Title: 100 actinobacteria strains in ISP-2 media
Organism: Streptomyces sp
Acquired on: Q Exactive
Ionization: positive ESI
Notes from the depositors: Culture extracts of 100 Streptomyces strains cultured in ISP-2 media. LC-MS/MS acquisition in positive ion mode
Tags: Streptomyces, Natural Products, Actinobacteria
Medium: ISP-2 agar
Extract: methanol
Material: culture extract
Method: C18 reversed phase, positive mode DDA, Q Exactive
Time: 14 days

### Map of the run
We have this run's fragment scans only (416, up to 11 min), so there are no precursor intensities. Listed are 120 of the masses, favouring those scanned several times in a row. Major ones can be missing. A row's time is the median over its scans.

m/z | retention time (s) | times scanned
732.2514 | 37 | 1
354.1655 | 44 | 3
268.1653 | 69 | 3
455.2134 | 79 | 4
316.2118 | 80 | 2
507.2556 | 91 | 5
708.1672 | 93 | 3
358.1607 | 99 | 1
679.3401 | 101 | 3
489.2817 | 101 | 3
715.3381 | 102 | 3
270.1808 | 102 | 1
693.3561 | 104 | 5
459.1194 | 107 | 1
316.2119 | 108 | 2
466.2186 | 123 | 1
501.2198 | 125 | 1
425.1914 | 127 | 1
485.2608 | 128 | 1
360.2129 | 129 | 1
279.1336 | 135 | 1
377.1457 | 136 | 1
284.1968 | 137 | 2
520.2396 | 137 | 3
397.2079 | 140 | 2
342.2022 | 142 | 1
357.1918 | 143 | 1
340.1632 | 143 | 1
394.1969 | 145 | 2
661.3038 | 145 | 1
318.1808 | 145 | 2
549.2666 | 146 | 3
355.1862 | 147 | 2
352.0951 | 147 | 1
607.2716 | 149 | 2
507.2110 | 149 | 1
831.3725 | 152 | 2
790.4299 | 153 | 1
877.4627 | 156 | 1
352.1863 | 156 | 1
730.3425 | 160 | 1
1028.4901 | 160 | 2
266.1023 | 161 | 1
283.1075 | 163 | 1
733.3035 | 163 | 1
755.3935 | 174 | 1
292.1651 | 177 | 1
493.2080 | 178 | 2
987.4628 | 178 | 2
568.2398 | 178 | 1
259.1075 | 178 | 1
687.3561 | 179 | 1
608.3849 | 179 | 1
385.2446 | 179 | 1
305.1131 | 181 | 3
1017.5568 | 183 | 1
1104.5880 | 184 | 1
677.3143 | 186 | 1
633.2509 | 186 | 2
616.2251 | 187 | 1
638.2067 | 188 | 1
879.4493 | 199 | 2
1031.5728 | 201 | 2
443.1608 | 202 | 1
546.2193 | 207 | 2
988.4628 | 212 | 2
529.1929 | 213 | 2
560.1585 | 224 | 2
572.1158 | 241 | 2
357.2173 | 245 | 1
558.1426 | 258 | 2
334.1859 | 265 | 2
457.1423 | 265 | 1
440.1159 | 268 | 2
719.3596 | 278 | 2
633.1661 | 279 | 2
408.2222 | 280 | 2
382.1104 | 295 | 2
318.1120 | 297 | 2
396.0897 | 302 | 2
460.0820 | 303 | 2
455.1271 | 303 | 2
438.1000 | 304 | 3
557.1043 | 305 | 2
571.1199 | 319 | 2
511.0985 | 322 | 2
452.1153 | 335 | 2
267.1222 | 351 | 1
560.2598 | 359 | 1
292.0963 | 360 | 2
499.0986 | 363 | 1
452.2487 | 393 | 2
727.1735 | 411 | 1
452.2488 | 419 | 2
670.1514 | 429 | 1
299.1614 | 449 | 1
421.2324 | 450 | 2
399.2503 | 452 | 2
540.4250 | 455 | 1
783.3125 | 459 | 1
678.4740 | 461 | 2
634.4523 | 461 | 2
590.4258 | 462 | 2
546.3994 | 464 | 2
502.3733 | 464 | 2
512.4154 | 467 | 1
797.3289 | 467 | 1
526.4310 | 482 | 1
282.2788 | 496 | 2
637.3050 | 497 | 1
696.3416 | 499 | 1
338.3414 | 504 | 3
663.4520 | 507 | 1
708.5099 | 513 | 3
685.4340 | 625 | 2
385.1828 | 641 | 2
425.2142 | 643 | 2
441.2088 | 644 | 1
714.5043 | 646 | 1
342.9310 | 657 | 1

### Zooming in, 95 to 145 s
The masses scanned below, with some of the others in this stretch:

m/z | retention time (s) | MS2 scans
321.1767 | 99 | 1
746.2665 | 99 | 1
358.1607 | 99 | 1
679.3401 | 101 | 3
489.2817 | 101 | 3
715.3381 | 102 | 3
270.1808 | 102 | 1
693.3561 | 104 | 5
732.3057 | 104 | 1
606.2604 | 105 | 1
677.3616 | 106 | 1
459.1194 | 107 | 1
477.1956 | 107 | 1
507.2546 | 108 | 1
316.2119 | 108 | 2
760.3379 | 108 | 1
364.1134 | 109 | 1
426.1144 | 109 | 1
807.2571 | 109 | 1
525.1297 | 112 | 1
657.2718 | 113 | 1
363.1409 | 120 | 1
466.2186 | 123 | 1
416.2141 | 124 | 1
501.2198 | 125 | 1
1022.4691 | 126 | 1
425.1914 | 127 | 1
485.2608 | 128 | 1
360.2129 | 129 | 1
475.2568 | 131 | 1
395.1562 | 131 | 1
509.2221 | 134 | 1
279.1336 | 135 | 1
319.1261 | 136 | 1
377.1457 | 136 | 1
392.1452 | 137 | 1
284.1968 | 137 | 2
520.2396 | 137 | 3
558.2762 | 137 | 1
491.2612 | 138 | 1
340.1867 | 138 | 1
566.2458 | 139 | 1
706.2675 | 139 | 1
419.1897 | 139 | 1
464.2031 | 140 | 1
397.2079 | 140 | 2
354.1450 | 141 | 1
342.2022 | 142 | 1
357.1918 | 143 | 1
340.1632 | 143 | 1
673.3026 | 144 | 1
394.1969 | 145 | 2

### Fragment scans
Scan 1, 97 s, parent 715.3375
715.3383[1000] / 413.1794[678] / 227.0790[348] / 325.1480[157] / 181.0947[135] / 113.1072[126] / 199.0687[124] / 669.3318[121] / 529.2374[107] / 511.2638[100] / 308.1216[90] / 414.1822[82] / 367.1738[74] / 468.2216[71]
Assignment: Losses from the precursor: CH2O2 to 669.3318. Fragments with one fitting formula: 113.1072 C6H13N2+.

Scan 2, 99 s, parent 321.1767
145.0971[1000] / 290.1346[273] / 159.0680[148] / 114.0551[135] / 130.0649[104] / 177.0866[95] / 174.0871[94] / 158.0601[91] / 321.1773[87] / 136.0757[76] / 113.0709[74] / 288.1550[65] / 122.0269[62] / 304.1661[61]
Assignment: Losses from the precursor: CH5N to 290.1346. Fragments with one fitting formula: 174.0871 C6H12N3O3+, 145.0971 C6H13N2O2+, 114.0551 C5H8NO2+, 113.0709 C5H9N2O+. Ranked ion formulas (unconfirmed): C12H25N4O6+, score 0.20.

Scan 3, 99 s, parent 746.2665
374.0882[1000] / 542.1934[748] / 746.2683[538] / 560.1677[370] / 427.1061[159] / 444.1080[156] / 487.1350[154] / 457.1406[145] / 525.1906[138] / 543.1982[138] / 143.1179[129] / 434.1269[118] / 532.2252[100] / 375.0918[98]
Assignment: Not annotated.

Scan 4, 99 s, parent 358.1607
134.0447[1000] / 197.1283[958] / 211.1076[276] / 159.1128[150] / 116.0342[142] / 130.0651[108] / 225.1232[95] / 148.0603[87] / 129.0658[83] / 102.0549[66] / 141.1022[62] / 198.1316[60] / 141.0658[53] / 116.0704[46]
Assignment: Best ion formula, uncertain: C15H24N3O7+. (p = 0.81).
Annotated peaks:
m/z 102.0549 C4H8NO2+
m/z 116.0342 C4H6NO3+
m/z 116.0704 C5H10NO2+
m/z 129.0658 C5H9N2O2+
m/z 130.0651 C9H8N+
m/z 134.0447 C4H8NO4+
m/z 141.0658 C6H9N2O2+
m/z 141.1022 C7H13N2O+
m/z 148.0603 C5H10NO4+
m/z 159.1128 C7H15N2O2+
m/z 197.1283 C10H17N2O2+
m/z 211.1076 C10H15N2O3+
m/z 225.1232 C11H17N2O3+

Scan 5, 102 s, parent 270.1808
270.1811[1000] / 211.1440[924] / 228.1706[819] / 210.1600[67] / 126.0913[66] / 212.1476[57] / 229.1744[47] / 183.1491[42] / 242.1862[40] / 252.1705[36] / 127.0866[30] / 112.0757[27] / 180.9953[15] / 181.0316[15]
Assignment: C13H24N3O3+; most likely C13H23N3O3 as [M+H]+. No structure assigned. (p = 0.87).
Chance of each structure for C13H23N3O3 [M+H]+:
CC(=O)NCCCCC1NC(=O)C(C(C)C)NC1=O (in silico) 16%
not listed 84%
Annotated peaks:
m/z 126.0913 C7H12NO+
m/z 183.1491 C10H19N2O+ (C3H5NO2 lost)
m/z 210.1600 C11H20N3O+ (C2H4O2 lost)
m/z 211.1440 C11H19N2O2+ (C2H5NO lost)
m/z 228.1706 C11H22N3O2+ (C2H2O lost)
m/z 242.1862 C12H24N3O2+ (CO lost)
m/z 270.1811 C13H24N3O3+ (precursor)

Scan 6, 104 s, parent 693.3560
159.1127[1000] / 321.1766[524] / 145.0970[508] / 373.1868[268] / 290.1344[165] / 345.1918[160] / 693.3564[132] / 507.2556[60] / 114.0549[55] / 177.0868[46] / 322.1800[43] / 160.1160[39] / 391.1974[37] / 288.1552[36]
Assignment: Fragments with one fitting formula: 145.0970 C6H13N2O2+, 114.0549 C5H8NO2+.

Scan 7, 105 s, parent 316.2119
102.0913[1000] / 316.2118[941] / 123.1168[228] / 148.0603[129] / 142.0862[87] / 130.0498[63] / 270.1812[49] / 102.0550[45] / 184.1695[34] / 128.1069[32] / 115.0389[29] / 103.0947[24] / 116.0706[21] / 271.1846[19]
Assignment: Best ion formula, uncertain: C16H30NO5+. (p = 0.84).
Chance of each structure for C16H29NO5 [M+H]+:
CC1(C)CC(OC(=O)CCCC(=O)O)CC(C)(C)N1CCO (in silico) 12%
not listed 88%
Annotated peaks:
m/z 102.0550 C4H8NO2+
m/z 102.0913 C5H12NO+
m/z 123.1168 C9H15+
m/z 130.0498 C5H8NO3+
m/z 142.0862 C7H12NO2+
m/z 148.0603 C5H10NO4+
m/z 316.2118 C16H30NO5+ (precursor)

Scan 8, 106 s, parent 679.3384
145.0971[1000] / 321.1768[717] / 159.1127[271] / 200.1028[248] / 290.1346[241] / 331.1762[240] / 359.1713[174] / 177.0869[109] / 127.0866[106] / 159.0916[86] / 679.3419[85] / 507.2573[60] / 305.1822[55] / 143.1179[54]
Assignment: Fragments with one fitting formula: 159.0916 C10H11N2+, 145.0971 C6H13N2O2+. Ranked ion formulas (unconfirmed): C29H51N4O14+, score 0.15.

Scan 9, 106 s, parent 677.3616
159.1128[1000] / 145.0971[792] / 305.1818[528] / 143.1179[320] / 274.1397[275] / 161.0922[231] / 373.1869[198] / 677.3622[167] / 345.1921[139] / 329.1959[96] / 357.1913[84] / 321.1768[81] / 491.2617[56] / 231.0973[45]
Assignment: Fragments with one fitting formula: 161.0922 C6H13N2O3+, 145.0971 C6H13N2O2+.

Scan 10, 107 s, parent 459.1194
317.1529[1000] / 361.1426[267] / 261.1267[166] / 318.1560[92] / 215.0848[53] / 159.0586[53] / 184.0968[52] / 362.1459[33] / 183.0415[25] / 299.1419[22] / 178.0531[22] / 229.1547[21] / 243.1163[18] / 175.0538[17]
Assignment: C15H28N2O10PS+; most likely C15H27N2O10PS as [M+H]+. No structure assigned. (p = 0.91).
Chance of each structure for C15H27N2O10PS [M+H]+:
CC(C(=O)O)C(=O)SCCNC(=O)CCNC(=O)C(O)C(C)(C)COP(=O)(O)O 17%
not listed 83%
Annotated peaks:
m/z 159.0586 C6H11N2OS+
m/z 184.0968 C9H14NO3+
m/z 215.0848 C9H15N2O2S+
m/z 261.1267 C11H21N2O3S+
m/z 317.1529 C14H25N2O4S+
m/z 361.1426 C15H25N2O6S+ (H3PO4 lost)

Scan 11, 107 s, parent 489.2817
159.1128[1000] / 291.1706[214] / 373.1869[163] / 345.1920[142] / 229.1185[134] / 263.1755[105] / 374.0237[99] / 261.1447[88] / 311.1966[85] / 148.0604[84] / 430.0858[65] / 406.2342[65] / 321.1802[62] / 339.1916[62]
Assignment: Fragments with one fitting formula: 159.1128 C7H15N2O2+.

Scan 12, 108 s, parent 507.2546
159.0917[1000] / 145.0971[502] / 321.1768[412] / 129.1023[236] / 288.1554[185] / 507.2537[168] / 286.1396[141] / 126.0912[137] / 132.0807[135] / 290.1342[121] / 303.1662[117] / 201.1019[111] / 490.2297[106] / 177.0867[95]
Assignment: C23H35N6O7+; most likely C23H34N6O7 as [M+H]+. No structure assigned. (p = 0.97).
Annotated peaks:
m/z 126.0912 C7H12NO+
m/z 129.1023 C6H13N2O+
m/z 132.0807 C9H10N+
m/z 145.0971 C6H13N2O2+
m/z 159.0917 C10H11N2+
m/z 177.0867 C6H13N2O4+
m/z 201.1019 C12H13N2O+
m/z 286.1396 C12H20N3O5+
m/z 288.1554 C12H22N3O5+
m/z 290.1342 C11H20N3O6+
m/z 303.1662 C12H23N4O5+
m/z 321.1768 C12H25N4O6+
m/z 490.2297 C23H32N5O7+ (NH3 lost)
m/z 507.2537 C23H35N6O7+ (precursor)

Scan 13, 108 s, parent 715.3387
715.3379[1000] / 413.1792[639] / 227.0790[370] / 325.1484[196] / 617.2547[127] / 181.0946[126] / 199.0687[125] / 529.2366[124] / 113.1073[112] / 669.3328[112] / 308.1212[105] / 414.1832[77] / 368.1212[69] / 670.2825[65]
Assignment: Losses from the precursor: C2H7N to 670.2825, CH2O2 to 669.3328. Fragments with one fitting formula: 113.1073 C6H13N2+.

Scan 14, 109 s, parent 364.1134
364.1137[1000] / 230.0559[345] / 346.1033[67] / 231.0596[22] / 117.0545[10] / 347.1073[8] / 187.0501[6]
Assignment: [M+H]+ of C16H17N3O7, probably 7,8-Didemethyl-8-hydroxy-5-deazariboflavin, O=c1nc2n(CC(O)C(O)C(O)CO)c3cc(O)ccc3cc-2c(=O)[nH]1. (p = 0.81).
Chance of each structure for C16H17N3O7 [M+H]+:
7,8-Didemethyl-8-hydroxy-5-deazariboflavin, O=c1nc2n(CC(O)C(O)C(O)CO)c3cc(O)ccc3cc-2c(=O)[nH]1 81%
not listed 19%
Annotated peaks:
m/z 230.0559 C11H8N3O3+
m/z 346.1033 C16H16N3O6+ (H2O lost)
m/z 364.1137 C16H18N3O7+ (precursor)

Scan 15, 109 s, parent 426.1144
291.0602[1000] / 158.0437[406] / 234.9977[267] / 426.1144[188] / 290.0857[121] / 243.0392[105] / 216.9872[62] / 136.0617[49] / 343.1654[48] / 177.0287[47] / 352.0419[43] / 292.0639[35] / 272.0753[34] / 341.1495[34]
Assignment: C14H22N5NaO7P+; most likely C14H22N5O7P as [M+Na]+. No structure assigned. (p = 0.98).
Annotated peaks:
m/z 136.0617 C5H6N5+
m/z 158.0437 C5H5N5Na+
m/z 216.9872 C5H7NaO6P+
m/z 352.0419 C10H12N5NaO6P+ (C4H10O lost)
m/z 426.1144 C14H22N5NaO7P+ (precursor)

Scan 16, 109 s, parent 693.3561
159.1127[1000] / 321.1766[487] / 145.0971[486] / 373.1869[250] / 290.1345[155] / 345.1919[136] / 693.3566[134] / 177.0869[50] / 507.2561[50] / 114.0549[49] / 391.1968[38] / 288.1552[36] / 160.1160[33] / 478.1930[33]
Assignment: Fragments with one fitting formula: 145.0971 C6H13N2O2+. Ranked ion formulas (unconfirmed): C30H53N4O14+, score 0.12.

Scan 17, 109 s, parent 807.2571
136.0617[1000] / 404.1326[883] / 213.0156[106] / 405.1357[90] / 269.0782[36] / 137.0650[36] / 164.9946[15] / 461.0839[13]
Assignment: Comes out with scan 15, and the two masses fit one molecule, C14H22N5O7P, as [M+Na]+ there and [2M+H]+ here. So this ion is probably C28H45N10O14P2+.
Annotated peaks:
m/z 136.0617 C5H6N5+

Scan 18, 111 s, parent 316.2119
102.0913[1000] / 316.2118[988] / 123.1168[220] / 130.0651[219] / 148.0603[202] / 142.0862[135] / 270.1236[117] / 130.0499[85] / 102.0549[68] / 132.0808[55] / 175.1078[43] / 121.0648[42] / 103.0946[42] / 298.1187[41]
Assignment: Best ion formula, uncertain: C16H30NO5+. (p = 0.84).
Chance of each structure for C16H29NO5 [M+H]+:
CC1(C)CC(OC(=O)CCCC(=O)O)CC(C)(C)N1CCO (in silico) 12%
not listed 88%
Annotated peaks:
m/z 102.0549 C4H8NO2+
m/z 102.0913 C5H12NO+
m/z 121.0648 C8H9O+
m/z 123.1168 C9H15+
m/z 130.0499 C5H8NO3+
m/z 130.0651 C9H8N+
m/z 132.0808 C9H10N+
m/z 142.0862 C7H12NO2+
m/z 148.0603 C5H10NO4+
m/z 316.2118 C16H30NO5+ (precursor)

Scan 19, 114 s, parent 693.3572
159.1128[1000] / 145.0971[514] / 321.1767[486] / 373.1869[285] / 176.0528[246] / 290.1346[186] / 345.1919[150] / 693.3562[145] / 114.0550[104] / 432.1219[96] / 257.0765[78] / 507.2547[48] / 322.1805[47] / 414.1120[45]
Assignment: Fragments with one fitting formula: 145.0971 C6H13N2O2+, 114.0550 C5H8NO2+.

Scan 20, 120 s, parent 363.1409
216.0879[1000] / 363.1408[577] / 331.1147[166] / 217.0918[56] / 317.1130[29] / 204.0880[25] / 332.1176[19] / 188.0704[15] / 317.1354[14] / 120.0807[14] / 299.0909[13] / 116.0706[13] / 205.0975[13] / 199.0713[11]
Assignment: Losses from the precursor: CH4O to 331.1147.

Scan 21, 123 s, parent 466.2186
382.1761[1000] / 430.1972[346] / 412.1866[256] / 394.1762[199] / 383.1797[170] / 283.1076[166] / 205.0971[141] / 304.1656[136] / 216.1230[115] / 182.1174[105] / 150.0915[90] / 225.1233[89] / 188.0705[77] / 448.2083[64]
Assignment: C22H32N3O8+; most likely C22H31N3O8 as [M+H]+. No structure assigned. (p = 0.80).
Annotated peaks:
m/z 150.0915 C9H12NO+
m/z 182.1174 C10H16NO2+
m/z 188.0705 C11H10NO2+
m/z 205.0971 C11H13N2O2+
m/z 216.1230 C10H18NO4+
m/z 225.1233 C11H17N2O3+
m/z 304.1656 C16H22N3O3+
m/z 382.1761 C21H24N3O4+
m/z 394.1762 C22H24N3O4+
m/z 412.1866 C22H26N3O5+ (3 H2O lost)
m/z 430.1972 C22H28N3O6+ (2 H2O lost)
m/z 448.2083 C22H30N3O7+ (H2O lost)

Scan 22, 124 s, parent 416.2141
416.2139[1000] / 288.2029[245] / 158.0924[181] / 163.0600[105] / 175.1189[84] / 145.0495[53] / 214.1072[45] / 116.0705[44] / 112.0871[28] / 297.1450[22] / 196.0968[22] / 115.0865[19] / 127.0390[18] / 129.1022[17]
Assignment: C17H30N5O7+; most likely C17H29N5O7 as [M+H]+. No structure assigned. (p = 0.88).
Annotated peaks:
m/z 112.0871 C5H10N3+
m/z 115.0865 C5H11N2O+
m/z 116.0705 C5H10NO2+
m/z 127.0390 C6H7O3+
m/z 129.1022 C6H13N2O+
m/z 145.0495 C6H9O4+
m/z 158.0924 C6H12N3O2+
m/z 163.0600 C6H11O5+
m/z 175.1189 C6H15N4O2+
m/z 196.0968 C10H14NO3+
m/z 214.1072 C10H16NO4+
m/z 288.2029 C12H26N5O3+
m/z 297.1450 C14H21N2O5+
m/z 416.2139 C17H30N5O7+ (precursor)

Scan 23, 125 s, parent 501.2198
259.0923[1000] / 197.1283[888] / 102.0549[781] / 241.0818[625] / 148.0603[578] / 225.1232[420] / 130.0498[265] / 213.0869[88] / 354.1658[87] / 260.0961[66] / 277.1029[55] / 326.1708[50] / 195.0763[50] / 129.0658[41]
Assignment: C21H33N4O10+; most likely C21H32N4O10 as [M+H]+. No structure assigned. (p = 0.89). Class: Polypeptides.
Chance of each structure for C21H32N4O10 [M+H]+:
CC(C)CC(NC(=O)C1CCC(=O)N1)C(=O)NC(CCC(=O)O)C(=O)NC(CCC(=O)O)C(=O)O (in silico) 8%
CCC(C)C(NC(=O)C1CCC(=O)N1)C(=O)NC(CCC(=O)O)C(=O)NC(CCC(=O)O)C(=O)O (in silico) 7%
not listed 85%
Annotated peaks:
m/z 102.0549 C4H8NO2+
m/z 129.0658 C5H9N2O2+
m/z 130.0498 C5H8NO3+
m/z 148.0603 C5H10NO4+
m/z 195.0763 C9H11N2O3+
m/z 197.1283 C10H17N2O2+
m/z 213.0869 C9H13N2O4+
m/z 225.1232 C11H17N2O3+
m/z 241.0818 C10H13N2O5+
m/z 259.0923 C10H15N2O6+
m/z 277.1029 C10H17N2O7+
m/z 326.1708 C15H24N3O5+
m/z 354.1658 C16H24N3O6+

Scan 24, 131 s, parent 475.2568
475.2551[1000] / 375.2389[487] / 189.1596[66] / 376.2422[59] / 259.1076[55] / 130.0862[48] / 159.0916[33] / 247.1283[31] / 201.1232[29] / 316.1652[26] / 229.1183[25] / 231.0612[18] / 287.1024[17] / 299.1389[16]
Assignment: Best ion formula, uncertain: C24H35N4O6+. This scan alone may not settle the call. (p = 0.70).
Chance of each structure for C24H34N4O6 [M+H]+:
CC(C)C(N)C(=O)N1CCCC1C(=O)NC(Cc1ccc(O)cc1)C(=O)N1CCCC1C(=O)O (in silico) 14%
not listed 86%
Annotated peaks:
m/z 130.0862 C6H12NO2+
m/z 159.0916 C10H11N2+
m/z 189.1596 C9H21N2O2+
m/z 201.1232 C9H17N2O3+
m/z 229.1183 C10H17N2O4+
m/z 247.1283 C10H19N2O5+
m/z 259.1076 C14H15N2O3+
m/z 316.1652 C17H22N3O3+
m/z 375.2389 C20H31N4O3+
m/z 475.2551 C24H35N4O6+ (precursor)

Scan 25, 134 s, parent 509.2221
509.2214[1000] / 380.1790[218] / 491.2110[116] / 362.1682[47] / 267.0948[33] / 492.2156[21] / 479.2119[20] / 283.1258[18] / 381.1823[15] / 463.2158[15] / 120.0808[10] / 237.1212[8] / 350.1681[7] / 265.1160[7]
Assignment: C21H34N4NaO9+; most likely C21H34N4O9 as [M+Na]+. No structure assigned. (p = 0.99). Class: Polypeptides.
Annotated peaks:
m/z 120.0808 C8H10N+
m/z 362.1682 C16H25N3NaO5+
m/z 380.1790 C16H27N3NaO6+
m/z 463.2158 C20H32N4NaO7+ (CH2O2 lost)
m/z 479.2119 C20H32N4NaO8+ (CH2O lost)
m/z 491.2110 C21H32N4NaO8+ (H2O lost)
m/z 509.2214 C21H34N4NaO9+ (precursor)

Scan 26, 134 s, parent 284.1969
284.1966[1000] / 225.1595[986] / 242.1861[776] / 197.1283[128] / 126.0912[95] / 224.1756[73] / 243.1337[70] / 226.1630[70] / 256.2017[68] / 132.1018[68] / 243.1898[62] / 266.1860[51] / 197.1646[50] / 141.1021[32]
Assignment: C14H26N3O3+; most likely C14H25N3O3 as [M+H]+. No structure assigned. (p = 0.72).
Chance of each structure for C14H25N3O3 [M+H]+:
CC(=O)NCCCCC1NC(=O)C(CC(C)C)NC1=O (in silico) 13%
not listed 87%
Annotated peaks:
m/z 126.0912 C7H12NO+
m/z 132.1018 C6H14NO2+
m/z 197.1283 C10H17N2O2+ (C4H9NO lost)
m/z 197.1646 C11H21N2O+ (C3H5NO2 lost)
m/z 224.1756 C12H22N3O+ (C2H4O2 lost)
m/z 225.1595 C12H21N2O2+ (C2H5NO lost)
m/z 242.1861 C12H24N3O2+ (C2H2O lost)
m/z 256.2017 C13H26N3O2+ (CO lost)
m/z 266.1860 C14H24N3O2+ (H2O lost)
m/z 284.1966 C14H26N3O3+ (precursor)

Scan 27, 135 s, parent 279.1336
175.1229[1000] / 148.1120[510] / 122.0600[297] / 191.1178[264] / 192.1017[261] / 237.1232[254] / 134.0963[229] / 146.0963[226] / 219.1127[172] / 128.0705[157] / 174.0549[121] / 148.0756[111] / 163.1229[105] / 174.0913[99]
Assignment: Best ion formula, uncertain: C14H19N2O4+. (p = 0.52).
Annotated peaks:
m/z 122.0600 C7H8NO+
m/z 128.0705 C6H10NO2+
m/z 134.0963 C9H12N+
m/z 146.0963 C10H12N+
m/z 148.0756 C9H10NO+
m/z 148.1120 C10H14N+
m/z 163.1229 C10H15N2+
m/z 174.0549 C10H8NO2+
m/z 174.0913 C11H12NO+
m/z 175.1229 C11H15N2+
m/z 191.1178 C11H15N2O+ (C3H4O3 lost)
m/z 192.1017 C11H14NO2+ (C3H5NO2 lost)
m/z 219.1127 C12H15N2O2+ (C2H4O2 lost)
m/z 237.1232 C12H17N2O3+ (C2H2O lost)

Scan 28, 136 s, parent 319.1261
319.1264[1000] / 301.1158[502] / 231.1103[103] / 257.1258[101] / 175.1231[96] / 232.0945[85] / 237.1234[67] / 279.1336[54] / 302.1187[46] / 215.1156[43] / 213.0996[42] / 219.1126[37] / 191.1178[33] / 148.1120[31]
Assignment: C14H20N2NaO5+; most likely C14H20N2O5 as [M+Na]+. No structure assigned. (p = 0.85).
Chance of each structure for C14H20N2O5 [M+Na]+:
CC(=O)NC(CCCCn1c(C=O)ccc1CO)C(=O)O (in silico) 16%
CC=CC1CC(C(=O)O)N2C(=O)CC(O)C(NC(C)=O)C12 7%
CC(=O)NC(CCCC[n+]1cc([O-])ccc1CO)C(=O)O 3%
not listed 74%
Annotated peaks:
m/z 148.1120 C10H14N+
m/z 175.1231 C11H15N2+
m/z 191.1178 C11H15N2O+
m/z 213.0996 C11H14N2NaO+
m/z 215.1156 C11H16N2NaO+
m/z 219.1126 C12H15N2O2+
m/z 231.1103 C11H16N2NaO2+ (C3H4O3 lost)
m/z 232.0945 C11H15NNaO3+ (C3H5NO2 lost)
m/z 237.1234 C12H17N2O3+ (C2H3NaO2 lost)
m/z 257.1258 C13H18N2NaO2+ (CH2O3 lost)
m/z 279.1336 C14H19N2O4+ (HNaO lost)
m/z 301.1158 C14H18N2NaO4+ (H2O lost)
m/z 319.1264 C14H20N2NaO5+ (precursor)

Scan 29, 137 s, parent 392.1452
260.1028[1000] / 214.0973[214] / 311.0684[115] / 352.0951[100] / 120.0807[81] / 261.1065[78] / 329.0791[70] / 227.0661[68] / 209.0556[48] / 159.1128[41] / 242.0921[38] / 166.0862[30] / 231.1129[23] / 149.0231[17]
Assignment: C18H22N3O7+; most likely C18H21N3O7 as [M+H]+. No structure assigned. (p = 0.94).
Chance of each structure for C18H21N3O7 [M+H]+:
O=C(NC(Cc1ccccc1)C(=O)O)c1cn(C2OC(CO)C(O)C2O)cn1 (in silico) 12%
not listed 88%
Annotated peaks:
m/z 120.0807 C8H10N+
m/z 159.1128 C7H15N2O2+
m/z 209.0556 C9H9N2O4+
m/z 214.0973 C12H12N3O+
m/z 227.0661 C9H11N2O5+
m/z 260.1028 C13H14N3O3+

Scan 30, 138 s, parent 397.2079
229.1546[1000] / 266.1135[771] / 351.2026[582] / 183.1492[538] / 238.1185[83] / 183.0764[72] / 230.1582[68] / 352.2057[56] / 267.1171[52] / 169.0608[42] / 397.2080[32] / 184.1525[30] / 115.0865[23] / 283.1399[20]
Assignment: C18H29N4O6+; most likely C18H28N4O6 as [M+H]+. No structure assigned. (p = 0.96). Class: Polypeptides.
Chance of each structure for C18H28N4O6 [M+H]+:
CCC(C)C(NC(=O)C1CCCN1C(=O)CNC(=O)C1CCC(=O)N1)C(=O)O (in silico) 18%
CC(C)CC(NC(=O)C1CCCN1C(=O)CNC(=O)C1CCC(=O)N1)C(=O)O (in silico) 5%
not listed 77%
Annotated peaks:
m/z 169.0608 C7H9N2O3+
m/z 183.0764 C8H11N2O3+
m/z 183.1492 C10H19N2O+
m/z 229.1546 C11H21N2O3+
m/z 238.1185 C11H16N3O3+
m/z 266.1135 C12H16N3O4+
m/z 351.2026 C17H27N4O4+ (CH2O2 lost)
m/z 397.2080 C18H29N4O6+ (precursor)

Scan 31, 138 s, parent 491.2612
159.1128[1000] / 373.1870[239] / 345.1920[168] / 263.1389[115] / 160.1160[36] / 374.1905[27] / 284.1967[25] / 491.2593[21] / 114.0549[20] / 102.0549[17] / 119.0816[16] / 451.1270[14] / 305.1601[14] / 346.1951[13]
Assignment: Best ion formula, uncertain: C23H35N6O6+. Another ion of the same compound would help confirm this. (p = 0.54).
Annotated peaks:
m/z 159.1128 C7H15N2O2+
m/z 263.1389 C14H19N2O3+
m/z 345.1920 C18H25N4O3+
m/z 373.1870 C19H25N4O4+
m/z 491.2593 C23H35N6O6+ (precursor)

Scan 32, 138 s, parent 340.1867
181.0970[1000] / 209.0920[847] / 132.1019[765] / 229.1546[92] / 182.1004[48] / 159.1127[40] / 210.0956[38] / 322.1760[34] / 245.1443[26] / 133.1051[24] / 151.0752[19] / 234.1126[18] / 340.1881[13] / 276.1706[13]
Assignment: C16H26N3O5+; most likely C16H25N3O5 as [M+H]+. No structure assigned. (p = 0.93).
Chance of each structure for C16H25N3O5 [M+H]+:
CCC(C)C(NC(=O)C1CCCN1C(=O)C1CCC(=O)N1)C(=O)O (in silico) 7%
CC(C)CC(NC(=O)C1CCCN1C(=O)C1CCC(=O)N1)C(=O)O (in silico) 4%
not listed 89%
Annotated peaks:
m/z 132.1019 C6H14NO2+
m/z 181.0970 C9H13N2O2+
m/z 209.0920 C10H13N2O3+
m/z 229.1546 C11H21N2O3+
m/z 340.1881 C16H26N3O5+ (precursor)

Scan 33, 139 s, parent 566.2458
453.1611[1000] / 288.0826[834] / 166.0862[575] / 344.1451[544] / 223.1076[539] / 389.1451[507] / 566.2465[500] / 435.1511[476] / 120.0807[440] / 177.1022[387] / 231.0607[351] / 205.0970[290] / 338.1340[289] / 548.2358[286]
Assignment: C25H36N5O10+; most likely C25H35N5O10 as [M+H]+. No structure assigned. (p = 0.95).
Annotated peaks:
m/z 120.0807 C8H10N+
m/z 166.0862 C9H12NO2+
m/z 177.1022 C10H13N2O+
m/z 205.0970 C11H13N2O2+
m/z 223.1076 C11H15N2O3+
m/z 231.0607 C8H11N2O6+
m/z 288.0826 C10H14N3O7+
m/z 338.1340 C15H20N3O6+
m/z 344.1451 C14H22N3O7+
m/z 435.1511 C19H23N4O8+
m/z 453.1611 C19H25N4O9+
m/z 548.2358 C25H34N5O9+ (H2O lost)
m/z 566.2465 C25H36N5O10+ (precursor)

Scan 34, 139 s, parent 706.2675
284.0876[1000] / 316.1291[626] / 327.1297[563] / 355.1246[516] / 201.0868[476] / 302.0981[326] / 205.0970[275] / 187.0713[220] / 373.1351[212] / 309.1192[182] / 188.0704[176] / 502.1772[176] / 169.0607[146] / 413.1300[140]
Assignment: Fragments with one fitting formula: 169.0607 C7H9N2O3+.

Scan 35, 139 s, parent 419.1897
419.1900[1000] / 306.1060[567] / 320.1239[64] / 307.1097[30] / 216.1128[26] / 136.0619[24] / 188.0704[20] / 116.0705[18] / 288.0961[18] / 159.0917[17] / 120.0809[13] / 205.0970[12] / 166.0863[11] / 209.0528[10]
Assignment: Appears at about the same time as scan 30, and the two masses fit one molecule, C18H28N4O6, as [M+H]+ there and [M+Na]+ here. The ion is then C18H28N4NaO6+.
Annotated peaks:
m/z 216.1128 C12H14N3O+
m/z 306.1060 C12H17N3NaO5+
m/z 320.1239 C15H18N3O5+
m/z 419.1900 C18H28N4NaO6+ (precursor)

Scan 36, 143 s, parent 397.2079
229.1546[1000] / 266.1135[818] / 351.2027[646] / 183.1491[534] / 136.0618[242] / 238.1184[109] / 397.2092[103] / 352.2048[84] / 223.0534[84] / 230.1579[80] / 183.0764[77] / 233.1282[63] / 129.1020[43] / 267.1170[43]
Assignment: C18H29N4O6+; most likely C18H28N4O6 as [M+H]+. No structure assigned. (p = 0.93). Class: Polypeptides.
Chance of each structure for C18H28N4O6 [M+H]+:
CCC(C)C(NC(=O)C1CCCN1C(=O)CNC(=O)C1CCC(=O)N1)C(=O)O (in silico) 18%
CC(C)CC(NC(=O)C1CCCN1C(=O)CNC(=O)C1CCC(=O)N1)C(=O)O (in silico) 5%
not listed 77%
Annotated peaks:
m/z 129.1020 C6H13N2O+
m/z 183.0764 C8H11N2O3+
m/z 183.1491 C10H19N2O+
m/z 229.1546 C11H21N2O3+
m/z 233.1282 C13H17N2O2+
m/z 238.1184 C11H16N3O3+
m/z 266.1135 C12H16N3O4+
m/z 351.2027 C17H27N4O4+ (CH2O2 lost)
m/z 397.2092 C18H29N4O6+ (precursor)

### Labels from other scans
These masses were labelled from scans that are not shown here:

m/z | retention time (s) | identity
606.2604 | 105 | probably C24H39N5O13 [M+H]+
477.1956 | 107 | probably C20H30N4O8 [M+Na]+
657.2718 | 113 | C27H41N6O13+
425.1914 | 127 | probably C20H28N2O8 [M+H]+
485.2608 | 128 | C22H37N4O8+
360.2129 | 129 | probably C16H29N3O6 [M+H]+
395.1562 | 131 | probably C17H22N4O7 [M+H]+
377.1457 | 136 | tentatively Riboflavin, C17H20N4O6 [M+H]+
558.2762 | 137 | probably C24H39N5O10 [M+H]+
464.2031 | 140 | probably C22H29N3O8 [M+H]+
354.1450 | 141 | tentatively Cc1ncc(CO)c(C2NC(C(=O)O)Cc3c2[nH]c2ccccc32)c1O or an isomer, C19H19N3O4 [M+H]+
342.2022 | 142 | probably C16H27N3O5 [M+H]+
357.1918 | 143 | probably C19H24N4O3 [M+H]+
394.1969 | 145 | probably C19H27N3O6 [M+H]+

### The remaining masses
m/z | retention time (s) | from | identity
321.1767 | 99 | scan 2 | not assigned
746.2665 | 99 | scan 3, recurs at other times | not assigned (perhaps background, or a peak's tail)
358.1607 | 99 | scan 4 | tentatively C15H24N3O7+
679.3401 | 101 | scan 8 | not assigned
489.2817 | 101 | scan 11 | not assigned
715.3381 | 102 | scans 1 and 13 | not assigned
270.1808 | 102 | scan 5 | probably C13H23N3O3 [M+H]+
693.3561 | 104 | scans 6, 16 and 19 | not assigned
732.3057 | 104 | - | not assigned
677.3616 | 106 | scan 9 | not assigned
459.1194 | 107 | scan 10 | probably C15H27N2O10PS [M+H]+
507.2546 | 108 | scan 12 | probably C23H34N6O7 [M+H]+
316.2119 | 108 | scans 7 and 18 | tentatively C16H30NO5+
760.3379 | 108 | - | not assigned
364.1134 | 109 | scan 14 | likely 7,8-Didemethyl-8-hydroxy-5-deazariboflavin, C16H17N3O7 [M+H]+
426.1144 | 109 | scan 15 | probably C14H22N5O7P [M+Na]+
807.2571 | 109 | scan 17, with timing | probably [2M+H]+ of the molecule that gives 426.1144 (C14H22N5O7P)
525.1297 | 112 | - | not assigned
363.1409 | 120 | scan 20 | not assigned
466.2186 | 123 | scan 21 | probably C22H31N3O8 [M+H]+
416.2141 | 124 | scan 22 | probably C17H29N5O7 [M+H]+
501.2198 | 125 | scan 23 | probably C21H32N4O10 [M+H]+
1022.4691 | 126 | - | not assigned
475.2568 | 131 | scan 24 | tentatively C24H35N4O6+
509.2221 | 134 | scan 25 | probably C21H34N4O9 [M+Na]+
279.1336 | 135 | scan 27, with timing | probably [M+H-H2O]+ of the molecule that gives 319.1261 (C14H20N2O5)
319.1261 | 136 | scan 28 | probably C14H20N2O5 [M+Na]+
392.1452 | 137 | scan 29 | probably C18H21N3O7 [M+H]+
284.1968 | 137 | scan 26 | probably C14H25N3O3 [M+H]+
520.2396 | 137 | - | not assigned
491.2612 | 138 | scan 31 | tentatively C23H35N6O6+
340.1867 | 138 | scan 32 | probably C16H25N3O5 [M+H]+
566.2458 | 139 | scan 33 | probably C25H35N5O10 [M+H]+
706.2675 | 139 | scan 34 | not assigned
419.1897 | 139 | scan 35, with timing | probably [M+Na]+ of the molecule that gives 397.2079 (C18H28N4O6)
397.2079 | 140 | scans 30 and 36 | probably C18H28N4O6 [M+H]+
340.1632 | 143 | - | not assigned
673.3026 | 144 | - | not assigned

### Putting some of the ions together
- At 109 s, 2 masses probably come from one molecule, C14H22N5O7P: 426.1144 [M+Na]+ and 807.2571 [2M+H]+.
- At 136 s, 2 masses probably come from one molecule, C14H20N2O5: 319.1261 [M+Na]+ and 279.1336 [M+H-H2O]+.
- At 140 s, 2 masses probably come from one molecule, C18H28N4O6: 397.2079 [M+H]+ and 419.1897 [M+Na]+.